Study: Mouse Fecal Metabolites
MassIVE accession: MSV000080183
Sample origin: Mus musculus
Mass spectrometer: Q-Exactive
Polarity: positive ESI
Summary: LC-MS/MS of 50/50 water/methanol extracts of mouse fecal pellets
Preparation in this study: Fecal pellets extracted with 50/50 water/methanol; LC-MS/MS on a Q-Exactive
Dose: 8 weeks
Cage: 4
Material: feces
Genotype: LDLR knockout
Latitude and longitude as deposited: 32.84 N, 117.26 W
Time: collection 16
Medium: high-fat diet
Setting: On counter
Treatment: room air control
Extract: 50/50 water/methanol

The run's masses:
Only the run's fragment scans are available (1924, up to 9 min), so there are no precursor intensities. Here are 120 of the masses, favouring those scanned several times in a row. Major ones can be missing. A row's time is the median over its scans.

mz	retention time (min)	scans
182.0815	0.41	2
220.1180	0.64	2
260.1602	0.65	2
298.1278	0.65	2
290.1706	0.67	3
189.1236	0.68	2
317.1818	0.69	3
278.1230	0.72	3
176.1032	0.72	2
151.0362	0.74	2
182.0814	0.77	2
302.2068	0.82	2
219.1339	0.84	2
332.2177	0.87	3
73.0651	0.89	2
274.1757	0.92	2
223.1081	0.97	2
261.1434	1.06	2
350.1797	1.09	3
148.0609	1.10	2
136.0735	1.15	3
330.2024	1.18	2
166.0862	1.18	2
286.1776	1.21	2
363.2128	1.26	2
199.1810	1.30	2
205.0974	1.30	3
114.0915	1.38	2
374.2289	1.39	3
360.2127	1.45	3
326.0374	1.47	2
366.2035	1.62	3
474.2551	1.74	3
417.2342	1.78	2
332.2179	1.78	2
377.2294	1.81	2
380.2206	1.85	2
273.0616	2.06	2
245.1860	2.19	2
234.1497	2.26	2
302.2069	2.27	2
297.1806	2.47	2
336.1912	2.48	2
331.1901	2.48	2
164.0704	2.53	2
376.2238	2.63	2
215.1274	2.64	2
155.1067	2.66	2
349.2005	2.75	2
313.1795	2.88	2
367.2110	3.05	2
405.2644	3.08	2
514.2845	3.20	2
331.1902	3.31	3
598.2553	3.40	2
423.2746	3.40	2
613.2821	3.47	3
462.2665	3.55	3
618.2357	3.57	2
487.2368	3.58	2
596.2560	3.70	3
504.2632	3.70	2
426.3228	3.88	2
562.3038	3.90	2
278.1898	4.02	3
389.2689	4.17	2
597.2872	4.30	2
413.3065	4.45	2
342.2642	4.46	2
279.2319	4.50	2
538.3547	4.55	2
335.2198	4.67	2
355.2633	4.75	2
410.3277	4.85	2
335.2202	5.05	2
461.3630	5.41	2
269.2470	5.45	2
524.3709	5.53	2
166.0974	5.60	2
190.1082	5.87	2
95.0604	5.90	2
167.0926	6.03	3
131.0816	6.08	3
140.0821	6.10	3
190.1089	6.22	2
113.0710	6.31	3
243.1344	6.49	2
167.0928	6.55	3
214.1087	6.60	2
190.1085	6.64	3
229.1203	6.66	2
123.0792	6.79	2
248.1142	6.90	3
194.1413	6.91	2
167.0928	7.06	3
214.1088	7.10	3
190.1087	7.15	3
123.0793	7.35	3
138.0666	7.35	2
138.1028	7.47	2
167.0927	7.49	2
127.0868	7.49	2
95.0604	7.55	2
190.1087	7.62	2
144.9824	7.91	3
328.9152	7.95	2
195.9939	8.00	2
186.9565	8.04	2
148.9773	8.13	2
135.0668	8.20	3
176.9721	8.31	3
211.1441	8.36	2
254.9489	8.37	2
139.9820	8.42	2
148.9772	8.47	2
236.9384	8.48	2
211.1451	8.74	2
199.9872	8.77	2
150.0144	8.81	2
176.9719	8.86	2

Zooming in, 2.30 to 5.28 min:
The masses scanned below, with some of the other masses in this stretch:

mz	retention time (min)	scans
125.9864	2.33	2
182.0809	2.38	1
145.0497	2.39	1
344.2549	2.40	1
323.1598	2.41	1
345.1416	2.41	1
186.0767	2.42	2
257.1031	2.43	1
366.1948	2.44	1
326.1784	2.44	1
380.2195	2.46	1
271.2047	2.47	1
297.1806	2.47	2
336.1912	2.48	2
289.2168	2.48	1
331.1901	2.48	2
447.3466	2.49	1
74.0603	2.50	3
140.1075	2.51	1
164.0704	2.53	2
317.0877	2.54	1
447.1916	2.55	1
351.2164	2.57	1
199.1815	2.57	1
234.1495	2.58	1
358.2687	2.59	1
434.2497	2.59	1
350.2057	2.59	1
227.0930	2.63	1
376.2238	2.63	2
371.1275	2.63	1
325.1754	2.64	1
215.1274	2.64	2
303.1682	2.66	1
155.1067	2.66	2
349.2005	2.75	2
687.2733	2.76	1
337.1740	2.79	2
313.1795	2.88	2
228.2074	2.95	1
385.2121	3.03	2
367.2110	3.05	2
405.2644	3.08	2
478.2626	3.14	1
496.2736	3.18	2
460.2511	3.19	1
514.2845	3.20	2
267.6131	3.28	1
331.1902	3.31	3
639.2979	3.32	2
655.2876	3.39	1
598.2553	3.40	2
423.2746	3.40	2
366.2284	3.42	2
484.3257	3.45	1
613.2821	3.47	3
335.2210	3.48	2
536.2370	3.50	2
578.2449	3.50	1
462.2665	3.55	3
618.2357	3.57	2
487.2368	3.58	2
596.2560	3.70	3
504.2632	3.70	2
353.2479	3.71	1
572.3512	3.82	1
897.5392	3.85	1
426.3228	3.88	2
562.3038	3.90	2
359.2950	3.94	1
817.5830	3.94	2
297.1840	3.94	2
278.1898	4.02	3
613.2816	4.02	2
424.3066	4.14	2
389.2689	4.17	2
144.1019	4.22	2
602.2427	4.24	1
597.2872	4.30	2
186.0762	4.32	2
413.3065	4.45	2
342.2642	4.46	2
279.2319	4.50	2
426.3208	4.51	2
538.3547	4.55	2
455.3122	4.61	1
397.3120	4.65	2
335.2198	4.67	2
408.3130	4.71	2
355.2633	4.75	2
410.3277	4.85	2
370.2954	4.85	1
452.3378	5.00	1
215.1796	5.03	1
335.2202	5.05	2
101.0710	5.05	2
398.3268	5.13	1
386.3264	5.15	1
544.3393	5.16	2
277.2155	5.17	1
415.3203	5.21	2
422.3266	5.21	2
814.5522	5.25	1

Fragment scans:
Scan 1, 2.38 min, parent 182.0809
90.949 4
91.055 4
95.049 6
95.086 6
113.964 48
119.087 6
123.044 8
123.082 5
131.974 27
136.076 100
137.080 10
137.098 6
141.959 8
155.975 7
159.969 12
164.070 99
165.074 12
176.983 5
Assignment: C9H12NO3+; most likely C9H11NO3 as [M+H]+. No structure assigned.
Peaks:
  164.070: C9H10NO2+ (H2O lost)
  136.076: C8H10NO+ (CH2O2 lost)
  123.044: C7H7O2+ (C2H5NO lost)
  95.086: C7H11+ (C2HNO3 lost)
  95.049: C6H7O+ (C3H5NO2 lost)
  91.055: C7H7+ (C2H5NO3 lost)

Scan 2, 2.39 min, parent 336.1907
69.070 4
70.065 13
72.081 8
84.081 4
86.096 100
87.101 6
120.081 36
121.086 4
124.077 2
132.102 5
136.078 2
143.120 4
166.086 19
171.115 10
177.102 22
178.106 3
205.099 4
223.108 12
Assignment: [M+H]+ of C17H25N3O4; a weak lead is Ile-Gly-Phe, CCC(C)C(N)C(=O)NCC(=O)NC(Cc1ccccc1)C(=O)O or something close to it. Likely class: Polypeptides.
Peaks:
  223.108: C11H15N2O3+
  177.102: C10H13N2O+
  166.086: C9H12NO2+
  132.102: C6H14NO2+
  120.081: C8H10N+
  86.096: C5H12N+
  84.081: C5H10N+
  72.081: C4H10N+
  70.065: C4H8N+
  69.070: C5H9+

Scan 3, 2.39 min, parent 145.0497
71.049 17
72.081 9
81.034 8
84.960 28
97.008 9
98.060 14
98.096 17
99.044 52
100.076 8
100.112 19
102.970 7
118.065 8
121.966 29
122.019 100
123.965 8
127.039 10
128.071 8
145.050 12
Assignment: Ion formula C6H9O4+; adduct and structure open. Some main peaks are unassigned, so the spectrum may be mixed.

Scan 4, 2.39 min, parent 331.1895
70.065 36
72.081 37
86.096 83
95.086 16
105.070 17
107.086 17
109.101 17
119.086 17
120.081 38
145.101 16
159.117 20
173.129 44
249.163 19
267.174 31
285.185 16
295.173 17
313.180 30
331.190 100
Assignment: Mass differences fit H2O to 313.180, CH2O2 to 285.185, CH2O2 + H2O to 267.174. Small ions: 159.117 C12H15+, 145.101 C11H13+, 120.081 C8H10N+, 119.086 C9H11+, 109.101 C8H13+, 107.086 C8H11+, 105.070 C8H9+, 95.086 C7H11+, 86.096 C5H12N+, 72.081 C4H10N+, 70.065 C4H8N+.

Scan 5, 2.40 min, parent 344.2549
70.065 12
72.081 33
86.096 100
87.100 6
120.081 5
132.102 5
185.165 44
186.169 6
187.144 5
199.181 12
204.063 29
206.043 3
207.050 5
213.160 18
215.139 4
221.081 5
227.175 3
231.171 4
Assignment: C17H34N3O4+; most likely C17H33N3O4 as [M+H]+. No structure assigned. Likely class: Polypeptides.
Peaks:
  231.171: C11H23N2O3+
  213.160: C11H21N2O2+
  199.181: C11H23N2O+
  187.144: C9H19N2O2+
  185.165: C10H21N2O+
  132.102: C6H14NO2+
  120.081: C8H10N+
  86.096: C5H12N+
  72.081: C4H10N+
  70.065: C4H8N+
Structure candidates for C17H33N3O4 [M+H]+, most likely first:
  0.06 Val-Ile-Ile, CCC(C)C(NC(=O)C(NC(=O)C(N)C(C)C)C(C)CC)C(=O)O
  0.04 Val-Ile-Leu, CCC(C)C(NC(=O)C(N)C(C)C)C(=O)NC(CC(C)C)C(=O)O
  0.03 Val-Leu-Ile, CCC(C)C(NC(=O)C(CC(C)C)NC(=O)C(N)C(C)C)C(=O)O
  0.87 other

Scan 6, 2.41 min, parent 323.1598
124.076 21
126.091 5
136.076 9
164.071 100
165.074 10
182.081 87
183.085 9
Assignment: Tentative composition C16H23N2O5+.
Peaks:
  182.081: C9H12NO3+
  164.071: C9H10NO2+
  136.076: C8H10NO+
  126.091: C7H12NO+
  124.076: C7H10NO+

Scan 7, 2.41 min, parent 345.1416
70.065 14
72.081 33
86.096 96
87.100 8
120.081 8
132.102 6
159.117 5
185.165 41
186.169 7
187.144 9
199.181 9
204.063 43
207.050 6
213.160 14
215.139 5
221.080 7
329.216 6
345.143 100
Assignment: Tentative composition C16H22N2NaO5+. Another ion of the same compound would help confirm this.
Peaks:
  345.143: precursor
  221.080: C12H13O4+
  215.139: C10H19N2O3+
  204.063: C9H11NNaO3+
  187.144: C9H19N2O2+
  159.117: C12H15+
  132.102: C6H14NO2+
  120.081: C8H10N+
  86.096: C5H12N+
  72.081: C4H10N+
  70.065: C4H8N+

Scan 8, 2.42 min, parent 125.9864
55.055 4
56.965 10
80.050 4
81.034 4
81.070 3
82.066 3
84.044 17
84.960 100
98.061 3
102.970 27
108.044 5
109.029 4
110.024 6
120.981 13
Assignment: Likely calcium adduct ion: CaC3H4NO2+.

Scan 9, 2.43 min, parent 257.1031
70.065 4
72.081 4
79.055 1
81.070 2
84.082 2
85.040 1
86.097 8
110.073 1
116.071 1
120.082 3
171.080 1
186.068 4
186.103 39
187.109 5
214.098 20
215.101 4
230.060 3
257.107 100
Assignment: Mass differences fit HNCO to 214.098. Small ions: 86.097 C5H12N+, 84.082 C5H10N+, 81.070 C6H9+, 70.065 C4H8N+. Tentative formulas, best first: C13H13N4O2+, score 0.48.

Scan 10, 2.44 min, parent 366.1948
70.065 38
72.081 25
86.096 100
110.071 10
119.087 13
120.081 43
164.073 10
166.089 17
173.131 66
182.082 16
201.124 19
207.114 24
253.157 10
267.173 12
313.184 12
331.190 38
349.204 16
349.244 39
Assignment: Small ions: 120.081 C8H10N+, 86.096 C5H12N+, 72.081 C4H10N+, 70.065 C4H8N+.

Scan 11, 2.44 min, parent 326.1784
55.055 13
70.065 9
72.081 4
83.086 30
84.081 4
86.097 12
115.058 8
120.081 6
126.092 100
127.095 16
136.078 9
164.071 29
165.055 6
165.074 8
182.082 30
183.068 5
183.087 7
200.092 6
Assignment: Tentative formulas, best first: C17H28NO3S+, score 0.54. Top candidate: [M+H]+ of C17H27NO3S. If C17H28NO3S+: fragment formulas: 182.082 C9H12NO3+, 165.055 C9H9O3+, 164.071 C9H10NO2+, 126.092 C7H12NO+, 120.081 C8H10N+, 115.058 C6H11S+, 86.097 C5H12N+, 84.081 C5H10N+, 83.086 C6H11+, 72.081 C4H10N+, 70.065 C4H8N+, 55.055 C4H7+.

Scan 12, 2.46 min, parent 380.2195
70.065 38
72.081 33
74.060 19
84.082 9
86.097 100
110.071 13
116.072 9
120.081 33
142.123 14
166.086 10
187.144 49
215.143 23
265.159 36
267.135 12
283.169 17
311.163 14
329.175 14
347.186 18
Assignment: [M+H]+ of C19H29N3O5; a weak lead is Thr-Ile-Phe, CCC(C)C(NC(=O)C(N)C(C)O)C(=O)NC(Cc1ccccc1)C(=O)O or something close to it. Likely class: Polypeptides.
Peaks:
  347.186: C18H25N3O4+•
  329.175: C18H23N3O3+•
  311.163: C18H21N3O2+•
  283.169: C17H21N3O+•
  267.135: C13H19N2O4+
  265.159: C17H19N3+•
  215.143: C15H19O+
  187.144: C9H19N2O2+
  166.086: C9H12NO2+
  142.123: C8H16NO+
  120.081: C8H10N+
  110.071: C5H8N3+
  86.097: C5H12N+
  84.082: C5H10N+
  74.060: C3H8NO+
  72.081: C4H10N+
  70.065: C4H8N+

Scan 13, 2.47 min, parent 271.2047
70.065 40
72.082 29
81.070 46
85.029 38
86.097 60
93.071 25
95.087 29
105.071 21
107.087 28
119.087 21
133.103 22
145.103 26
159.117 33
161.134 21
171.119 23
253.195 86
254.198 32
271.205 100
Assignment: Mass differences fit H2O to 253.195. Small ions: 159.117 C12H15+, 105.071 C8H9+, 95.087 C7H11+, 93.071 C7H9+, 81.070 C6H9+, 70.065 C4H8N+.

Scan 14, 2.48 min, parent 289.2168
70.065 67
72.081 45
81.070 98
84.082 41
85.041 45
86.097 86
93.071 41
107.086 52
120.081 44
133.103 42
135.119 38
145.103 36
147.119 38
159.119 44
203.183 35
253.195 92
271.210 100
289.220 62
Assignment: Mass differences fit 2 H2O to 253.195. Small ions: 107.086 C8H11+, 86.097 C5H12N+, 84.082 C5H10N+, 81.070 C6H9+, 72.081 C4H10N+, 70.065 C4H8N+.

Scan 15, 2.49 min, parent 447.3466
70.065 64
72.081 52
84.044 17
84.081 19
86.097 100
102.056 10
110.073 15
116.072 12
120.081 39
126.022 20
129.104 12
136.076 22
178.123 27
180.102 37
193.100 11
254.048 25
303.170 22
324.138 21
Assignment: Small ions: 136.076 C8H10NO+, 120.081 C8H10N+, 86.097 C5H12N+, 84.081 C5H10N+, 84.044 C4H6NO+, 72.081 C4H10N+, 70.065 C4H8N+.

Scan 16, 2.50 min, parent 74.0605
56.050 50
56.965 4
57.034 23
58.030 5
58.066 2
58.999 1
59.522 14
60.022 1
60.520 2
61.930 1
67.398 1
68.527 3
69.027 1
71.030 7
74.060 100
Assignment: C3H8NO+; most likely C3H7NO as [M+H]+. No structure assigned.
Peaks:
  74.060: precursor
  58.030: C2H4NO+ (CH4 lost)
  57.034: C3H5O+ (NH3 lost)
  56.050: C3H6N+ (H2O lost)
Structure candidates for C3H7NO [M+H]+, most likely first:
  0.27 Aminoacetone, CC(=O)CN
  0.04 Propanamide, CCC(N)=O
  0.03 3-Aminopropanal, NCCC=O
  0.66 other

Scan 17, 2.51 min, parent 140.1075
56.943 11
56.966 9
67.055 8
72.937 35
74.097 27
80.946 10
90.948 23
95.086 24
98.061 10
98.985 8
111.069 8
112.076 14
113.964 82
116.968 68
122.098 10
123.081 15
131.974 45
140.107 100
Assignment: Tentative composition C8H14NO+.

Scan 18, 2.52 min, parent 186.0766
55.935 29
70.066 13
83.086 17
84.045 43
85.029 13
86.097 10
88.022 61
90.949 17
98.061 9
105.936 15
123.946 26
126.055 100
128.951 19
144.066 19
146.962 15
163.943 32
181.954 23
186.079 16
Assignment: Ion formula C8H12NO4+; adduct and structure open.

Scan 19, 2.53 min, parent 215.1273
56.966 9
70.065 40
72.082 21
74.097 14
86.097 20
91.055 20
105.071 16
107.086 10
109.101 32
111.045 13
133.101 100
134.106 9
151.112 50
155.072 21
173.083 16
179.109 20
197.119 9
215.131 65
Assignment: Mass differences fit CH2O2 + H2O to 151.112. Small ions: 111.045 C6H7O2+, 109.101 C8H13+, 107.086 C8H11+, 86.097 C5H12N+, 74.097 C4H12N+, 72.082 C4H10N+, 70.065 C4H8N+.

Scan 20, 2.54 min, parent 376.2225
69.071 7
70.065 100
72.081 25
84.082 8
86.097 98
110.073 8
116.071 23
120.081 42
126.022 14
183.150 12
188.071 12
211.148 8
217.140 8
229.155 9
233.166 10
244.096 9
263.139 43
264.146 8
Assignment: C20H30N3O4+; most likely C20H29N3O4 as [M+H]+. No structure assigned.
Peaks:
  263.139: C14H19N2O3+
  244.096: C14H14NO3+
  233.166: C14H21N2O+
  229.155: C11H21N2O3+
  211.148: C16H19+
  188.071: C11H10NO2+
  183.150: C10H19N2O+
  120.081: C8H10N+
  116.071: C5H10NO2+
  86.097: C5H12N+
  84.082: C5H10N+
  72.081: C4H10N+
  70.065: C4H8N+
  69.071: C5H9+

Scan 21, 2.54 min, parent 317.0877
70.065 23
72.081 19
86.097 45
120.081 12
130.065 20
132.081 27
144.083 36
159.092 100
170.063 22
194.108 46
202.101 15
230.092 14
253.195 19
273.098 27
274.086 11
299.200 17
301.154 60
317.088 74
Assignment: Tentative composition C14H13N4O5+. The call may need more than this one scan.

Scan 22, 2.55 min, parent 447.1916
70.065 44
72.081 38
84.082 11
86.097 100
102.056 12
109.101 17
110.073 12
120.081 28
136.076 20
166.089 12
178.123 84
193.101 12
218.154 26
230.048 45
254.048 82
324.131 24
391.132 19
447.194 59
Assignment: Small ions: 136.076 C8H10NO+, 120.081 C8H10N+, 109.101 C8H13+, 86.097 C5H12N+, 84.082 C5H10N+, 72.081 C4H10N+, 70.065 C4H8N+.

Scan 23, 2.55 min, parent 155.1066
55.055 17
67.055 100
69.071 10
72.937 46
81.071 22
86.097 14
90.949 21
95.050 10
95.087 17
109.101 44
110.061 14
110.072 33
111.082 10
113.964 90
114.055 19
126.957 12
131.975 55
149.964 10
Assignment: Mass differences fit CH2O2 to 109.101, C2H4O2 to 95.087. Small ions: 109.101 C8H13+, 95.087 C7H11+, 95.050 C6H7O+, 86.097 C5H12N+, 81.071 C6H9+, 69.071 C5H9+, 67.055 C5H7+, 55.055 C4H7+.

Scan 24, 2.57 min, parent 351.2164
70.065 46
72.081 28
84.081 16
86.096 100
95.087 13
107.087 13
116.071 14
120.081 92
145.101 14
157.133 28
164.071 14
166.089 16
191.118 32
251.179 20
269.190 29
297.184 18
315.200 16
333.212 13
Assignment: Mass differences fit 3 H2O to 297.184. Small ions: 145.101 C11H13+, 120.081 C8H10N+, 116.071 C5H10NO2+, 95.087 C7H11+, 86.096 C5H12N+, 84.081 C5H10N+, 72.081 C4H10N+, 70.065 C4H8N+.

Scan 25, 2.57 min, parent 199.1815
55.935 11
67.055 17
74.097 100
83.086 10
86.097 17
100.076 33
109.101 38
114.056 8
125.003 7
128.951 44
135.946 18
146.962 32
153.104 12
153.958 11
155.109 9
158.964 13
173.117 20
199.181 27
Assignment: C11H23N2O+; most likely C11H22N2O as [M+H]+. No structure assigned. Likely class: Organic carbonic acids and derivatives. This scan alone may not settle the call.
Peaks:
  199.181: precursor
  109.101: C8H13+ (C3H10N2O lost)
  100.076: C5H10NO+ (C6H13N lost)
  86.097: C5H12N+
  83.086: C6H11+
  74.097: C4H12N+
  67.055: C5H7+
Structure candidates for C11H22N2O [M+H]+, most likely first:
  0.13 3-cyclohexyl-1,1-diethylurea, CCN(CC)C(=O)NC1CCCCC1
  0.03 3-(cyclopentylmethyl)-1,1-diethylurea, CCN(CC)C(=O)NCC1CCCC1
  0.84 other

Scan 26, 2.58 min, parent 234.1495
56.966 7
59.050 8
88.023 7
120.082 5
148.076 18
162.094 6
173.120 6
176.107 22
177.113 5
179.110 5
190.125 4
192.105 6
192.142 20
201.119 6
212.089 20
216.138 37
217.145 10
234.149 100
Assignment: Ion formula C14H20NO2+; adduct and structure open. This scan alone may not settle the call.

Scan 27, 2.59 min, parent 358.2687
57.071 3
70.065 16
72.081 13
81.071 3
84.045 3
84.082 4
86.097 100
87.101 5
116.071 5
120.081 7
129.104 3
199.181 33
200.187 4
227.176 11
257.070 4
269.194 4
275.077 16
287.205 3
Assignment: C18H36N3O4+; most likely C18H35N3O4 as [M+H]+. No structure assigned.
Peaks:
  227.176: C12H23N2O2+
  199.181: C11H23N2O+
  120.081: C8H10N+
  116.071: C5H10NO2+
  86.097: C5H12N+
  84.082: C5H10N+
  72.081: C4H10N+
  70.065: C4H8N+
Structure candidates for C18H35N3O4 [M+H]+, most likely first:
  0.15 Leu-leu-leu, CC(C)CC(N)C(=O)NC(CC(C)C)C(=O)NC(CC(C)C)C(=O)O
  0.04 Ile-Ile-Ile, CCC(C)C(N)C(=O)NC(C(=O)NC(C(=O)O)C(C)CC)C(C)CC
  0.81 other

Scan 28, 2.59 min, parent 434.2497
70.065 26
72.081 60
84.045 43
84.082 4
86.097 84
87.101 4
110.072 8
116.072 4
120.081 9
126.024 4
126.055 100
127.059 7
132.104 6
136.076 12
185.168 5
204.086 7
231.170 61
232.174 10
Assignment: C19H36N3O8+; most likely C19H35N3O8 as [M+H]+. No structure assigned.
Peaks:
  231.170: C11H23N2O3+
  204.086: C8H14NO5+
  136.076: C8H10NO+
  126.055: C6H8NO2+
  120.081: C8H10N+
  110.072: C5H8N3+
  86.097: C5H12N+
  84.045: C4H6NO+
  72.081: C4H10N+
  70.065: C4H8N+

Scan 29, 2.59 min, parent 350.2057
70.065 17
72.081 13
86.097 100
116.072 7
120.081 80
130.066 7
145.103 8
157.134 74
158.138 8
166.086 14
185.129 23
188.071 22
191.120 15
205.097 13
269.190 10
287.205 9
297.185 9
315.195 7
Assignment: C18H28N3O4+; most likely C18H27N3O4 as [M+H]+. No structure assigned. Likely class: Polypeptides.
Peaks:
  269.190: C17H23N3+•
  205.097: C11H13N2O2+
  188.071: C11H10NO2+
  185.129: C9H17N2O2+
  166.086: C9H12NO2+
  157.134: C8H17N2O+
  130.066: C9H8N+
  120.081: C8H10N+
  86.097: C5H12N+
  72.081: C4H10N+
  70.065: C4H8N+
Structure candidates for C18H27N3O4 [M+H]+, most likely first:
  0.08 Ala-Ile-Phe, CCC(C)C(NC(=O)C(C)N)C(=O)NC(Cc1ccccc1)C(=O)O
  0.05 Leu-Ala-Phe, CC(C)CC(N)C(=O)NC(C)C(=O)NC(Cc1ccccc1)C(=O)O
  0.87 other

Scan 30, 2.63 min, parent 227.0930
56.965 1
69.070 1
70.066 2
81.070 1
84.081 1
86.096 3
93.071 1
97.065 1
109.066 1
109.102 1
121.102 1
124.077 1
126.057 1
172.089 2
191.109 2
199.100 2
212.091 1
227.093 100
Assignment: Tentative composition C12H11N4O+. The call may need more than this one scan.

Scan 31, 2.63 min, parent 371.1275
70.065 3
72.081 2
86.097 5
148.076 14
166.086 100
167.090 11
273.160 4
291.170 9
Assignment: Small ions: 86.097 C5H12N+. Tentative formulas, best first: C16H23N2O6S+, score 0.47.

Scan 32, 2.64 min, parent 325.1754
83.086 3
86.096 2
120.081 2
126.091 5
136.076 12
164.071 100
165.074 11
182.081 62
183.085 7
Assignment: Tentative composition C16H25N2O5+. The call may need more than this one scan.
Peaks:
  182.081: C9H12NO3+
  164.071: C9H10NO2+
  136.076: C8H10NO+
  126.091: C7H12NO+

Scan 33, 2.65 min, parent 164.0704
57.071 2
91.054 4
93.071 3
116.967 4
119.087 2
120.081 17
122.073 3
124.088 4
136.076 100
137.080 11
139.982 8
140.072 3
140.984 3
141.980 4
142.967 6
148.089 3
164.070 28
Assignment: [M+H-H2O]+ of C9H11NO3; a weak lead is Tyrosine, NC(Cc1ccc(O)cc1)C(=O)O or something close to it.
Peaks:
  164.070: precursor
  136.076: C8H10NO+ (CO lost)
  120.081: C8H10N+ (CO2 lost)
Structure candidates for C9H11NO3 [M+H-H2O]+, most likely first:
  0.07 Tyrosine, NC(Cc1ccc(O)cc1)C(=O)O
  0.03 3-Hydroxyphenylalanine, NC(Cc1cccc(O)c1)C(=O)O
  0.90 other

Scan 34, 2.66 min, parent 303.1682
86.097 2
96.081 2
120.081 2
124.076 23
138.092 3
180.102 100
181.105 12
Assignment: Tentative composition C17H23N2O3+.
Peaks:
  180.102: C10H14NO2+
  124.076: C7H10NO+

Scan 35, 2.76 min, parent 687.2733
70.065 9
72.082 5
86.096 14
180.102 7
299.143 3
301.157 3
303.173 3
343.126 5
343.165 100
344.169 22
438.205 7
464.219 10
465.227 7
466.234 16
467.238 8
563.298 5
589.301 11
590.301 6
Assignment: Small ions: 86.096 C5H12N+, 72.082 C4H10N+, 70.065 C4H8N+.

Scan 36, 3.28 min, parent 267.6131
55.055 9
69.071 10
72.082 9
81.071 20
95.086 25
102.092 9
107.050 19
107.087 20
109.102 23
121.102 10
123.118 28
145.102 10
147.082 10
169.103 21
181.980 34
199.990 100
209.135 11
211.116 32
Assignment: Small ions: 55.055 C4H7+.

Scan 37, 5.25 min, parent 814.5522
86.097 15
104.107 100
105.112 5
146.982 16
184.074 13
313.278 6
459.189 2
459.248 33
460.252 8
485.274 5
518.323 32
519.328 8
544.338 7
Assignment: Tentative composition C38H81NNaO15+. Another ion of the same compound would help confirm this.
Peaks:
  104.107: C5H14NO+
  86.097: C5H12N+

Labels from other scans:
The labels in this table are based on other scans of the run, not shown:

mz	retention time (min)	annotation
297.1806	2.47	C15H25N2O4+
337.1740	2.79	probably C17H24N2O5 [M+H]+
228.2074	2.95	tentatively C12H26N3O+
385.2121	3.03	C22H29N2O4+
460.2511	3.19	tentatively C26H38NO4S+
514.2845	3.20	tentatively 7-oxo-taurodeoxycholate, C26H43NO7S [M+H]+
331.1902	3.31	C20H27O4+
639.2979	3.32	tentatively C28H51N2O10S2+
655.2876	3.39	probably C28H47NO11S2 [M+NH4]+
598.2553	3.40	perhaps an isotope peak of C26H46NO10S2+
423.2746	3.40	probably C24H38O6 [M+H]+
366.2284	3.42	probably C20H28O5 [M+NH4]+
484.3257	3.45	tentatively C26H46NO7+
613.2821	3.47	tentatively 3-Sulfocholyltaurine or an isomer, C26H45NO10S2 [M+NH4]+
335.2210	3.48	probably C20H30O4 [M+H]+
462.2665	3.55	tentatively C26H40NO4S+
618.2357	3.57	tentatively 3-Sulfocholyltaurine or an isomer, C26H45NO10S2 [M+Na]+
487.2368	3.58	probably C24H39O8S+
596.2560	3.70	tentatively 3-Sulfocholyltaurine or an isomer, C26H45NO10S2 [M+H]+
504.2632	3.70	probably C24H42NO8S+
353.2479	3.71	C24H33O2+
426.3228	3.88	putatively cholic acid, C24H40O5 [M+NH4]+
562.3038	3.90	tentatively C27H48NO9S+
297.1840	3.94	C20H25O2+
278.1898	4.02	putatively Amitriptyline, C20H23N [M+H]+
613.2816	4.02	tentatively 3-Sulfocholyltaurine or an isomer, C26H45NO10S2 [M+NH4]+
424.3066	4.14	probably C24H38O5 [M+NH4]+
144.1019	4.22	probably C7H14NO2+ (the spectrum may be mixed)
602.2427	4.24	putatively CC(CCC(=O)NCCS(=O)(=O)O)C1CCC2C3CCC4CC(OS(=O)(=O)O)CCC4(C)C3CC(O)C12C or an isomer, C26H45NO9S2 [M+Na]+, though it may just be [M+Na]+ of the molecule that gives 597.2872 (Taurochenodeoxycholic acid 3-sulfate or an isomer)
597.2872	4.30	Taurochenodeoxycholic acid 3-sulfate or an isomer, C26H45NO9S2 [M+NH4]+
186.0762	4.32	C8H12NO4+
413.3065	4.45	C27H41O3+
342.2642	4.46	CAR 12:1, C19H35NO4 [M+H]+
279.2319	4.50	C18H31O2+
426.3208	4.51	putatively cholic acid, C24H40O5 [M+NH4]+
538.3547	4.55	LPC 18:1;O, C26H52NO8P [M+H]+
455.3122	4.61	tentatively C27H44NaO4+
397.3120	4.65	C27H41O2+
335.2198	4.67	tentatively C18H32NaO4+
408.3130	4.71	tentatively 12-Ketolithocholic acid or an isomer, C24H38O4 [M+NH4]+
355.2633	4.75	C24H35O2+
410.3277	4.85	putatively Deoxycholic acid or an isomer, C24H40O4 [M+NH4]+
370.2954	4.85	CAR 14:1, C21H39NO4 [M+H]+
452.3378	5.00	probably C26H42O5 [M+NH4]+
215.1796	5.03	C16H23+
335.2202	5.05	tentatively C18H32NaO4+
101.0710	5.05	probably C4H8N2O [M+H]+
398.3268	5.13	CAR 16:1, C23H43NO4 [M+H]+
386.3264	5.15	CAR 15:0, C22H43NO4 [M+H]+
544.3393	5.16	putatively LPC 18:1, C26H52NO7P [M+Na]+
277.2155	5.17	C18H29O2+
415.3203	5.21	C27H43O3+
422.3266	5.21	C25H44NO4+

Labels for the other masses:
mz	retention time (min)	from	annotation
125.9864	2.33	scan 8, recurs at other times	probably a calcium adduct ion (perhaps background, or a peak's tail)
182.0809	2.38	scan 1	probably C9H11NO3 [M+H]+
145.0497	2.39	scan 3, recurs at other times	probably C6H9O4+ (the spectrum may be mixed) (perhaps background, or a peak's tail)
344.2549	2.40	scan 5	probably C17H33N3O4 [M+H]+
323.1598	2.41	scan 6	tentatively C16H23N2O5+
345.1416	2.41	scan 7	tentatively C16H22N2NaO5+
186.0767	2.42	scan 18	probably C8H12NO4+
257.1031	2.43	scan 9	unknown
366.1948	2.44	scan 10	unknown
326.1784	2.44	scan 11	unknown
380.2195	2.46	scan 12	tentatively Thr-Ile-Phe or an isomer, C19H29N3O5 [M+H]+
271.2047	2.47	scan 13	unknown
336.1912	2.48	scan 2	tentatively Ile-Gly-Phe or an isomer, C17H25N3O4 [M+H]+
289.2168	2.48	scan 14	unknown
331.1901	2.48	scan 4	unknown
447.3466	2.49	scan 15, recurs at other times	unknown (perhaps background, or a peak's tail)
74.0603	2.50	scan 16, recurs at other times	probably C3H7NO [M+H]+ (perhaps background, or a peak's tail)
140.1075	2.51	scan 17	tentatively C8H14NO+
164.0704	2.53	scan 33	tentatively Tyrosine or an isomer, C9H11NO3 [M+H-H2O]+
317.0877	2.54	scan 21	tentatively C14H13N4O5+
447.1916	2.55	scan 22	unknown
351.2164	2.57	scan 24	unknown
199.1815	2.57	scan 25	probably C11H22N2O [M+H]+
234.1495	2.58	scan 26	probably C14H20NO2+
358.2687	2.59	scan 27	probably C18H35N3O4 [M+H]+
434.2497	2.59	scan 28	probably C19H35N3O8 [M+H]+
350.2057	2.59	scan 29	probably C18H27N3O4 [M+H]+
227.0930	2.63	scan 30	tentatively C12H11N4O+
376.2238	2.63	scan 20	probably C20H29N3O4 [M+H]+
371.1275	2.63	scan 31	unknown
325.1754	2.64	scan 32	tentatively C16H25N2O5+
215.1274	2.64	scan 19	unknown
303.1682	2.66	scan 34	tentatively C17H23N2O3+
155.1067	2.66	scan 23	unknown
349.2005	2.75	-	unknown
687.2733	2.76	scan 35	unknown
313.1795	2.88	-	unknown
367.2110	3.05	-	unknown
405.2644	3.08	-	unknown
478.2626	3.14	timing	probably [M+H-2H2O]+ of the molecule that gives 514.2845 (tentatively 7-oxo-taurodeoxycholate)
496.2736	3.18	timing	probably [M+H-H2O]+ of the molecule that gives 514.2845 (tentatively 7-oxo-taurodeoxycholate)
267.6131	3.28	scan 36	unknown
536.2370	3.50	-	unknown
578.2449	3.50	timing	probably [M+H-H2O]+ of the molecule that gives 613.2821 (tentatively 3-Sulfocholyltaurine or an isomer)
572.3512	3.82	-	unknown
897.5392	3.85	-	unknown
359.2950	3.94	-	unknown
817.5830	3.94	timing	probably [2M+H]+ of the molecule that gives 426.3228 (putatively cholic acid)
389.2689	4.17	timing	probably [M+H-H2O]+ of the molecule that gives 424.3066 (C24H38O5)
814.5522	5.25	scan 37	tentatively C38H81NNaO15+

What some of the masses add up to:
- At 3.20 min, 3 masses probably come from one molecule, tentatively 7-oxo-taurodeoxycholate (C26H43NO7S): 514.2845 [M+H]+, 496.2736 [M+H-H2O]+ and 478.2626 [M+H-2H2O]+.
- At 3.47 min, 2 masses probably come from one molecule, tentatively 3-Sulfocholyltaurine or an isomer (C26H45NO10S2): 613.2821 [M+NH4]+ and 578.2449 [M+H-H2O]+.
- At 3.88 min, 2 masses probably come from one molecule, putatively cholic acid (C24H40O5): 426.3228 [M+NH4]+ and 817.5830 [2M+H]+.
- At 4.14 min, 2 masses probably come from one molecule, C24H38O5: 424.3066 [M+NH4]+ and 389.2689 [M+H-H2O]+.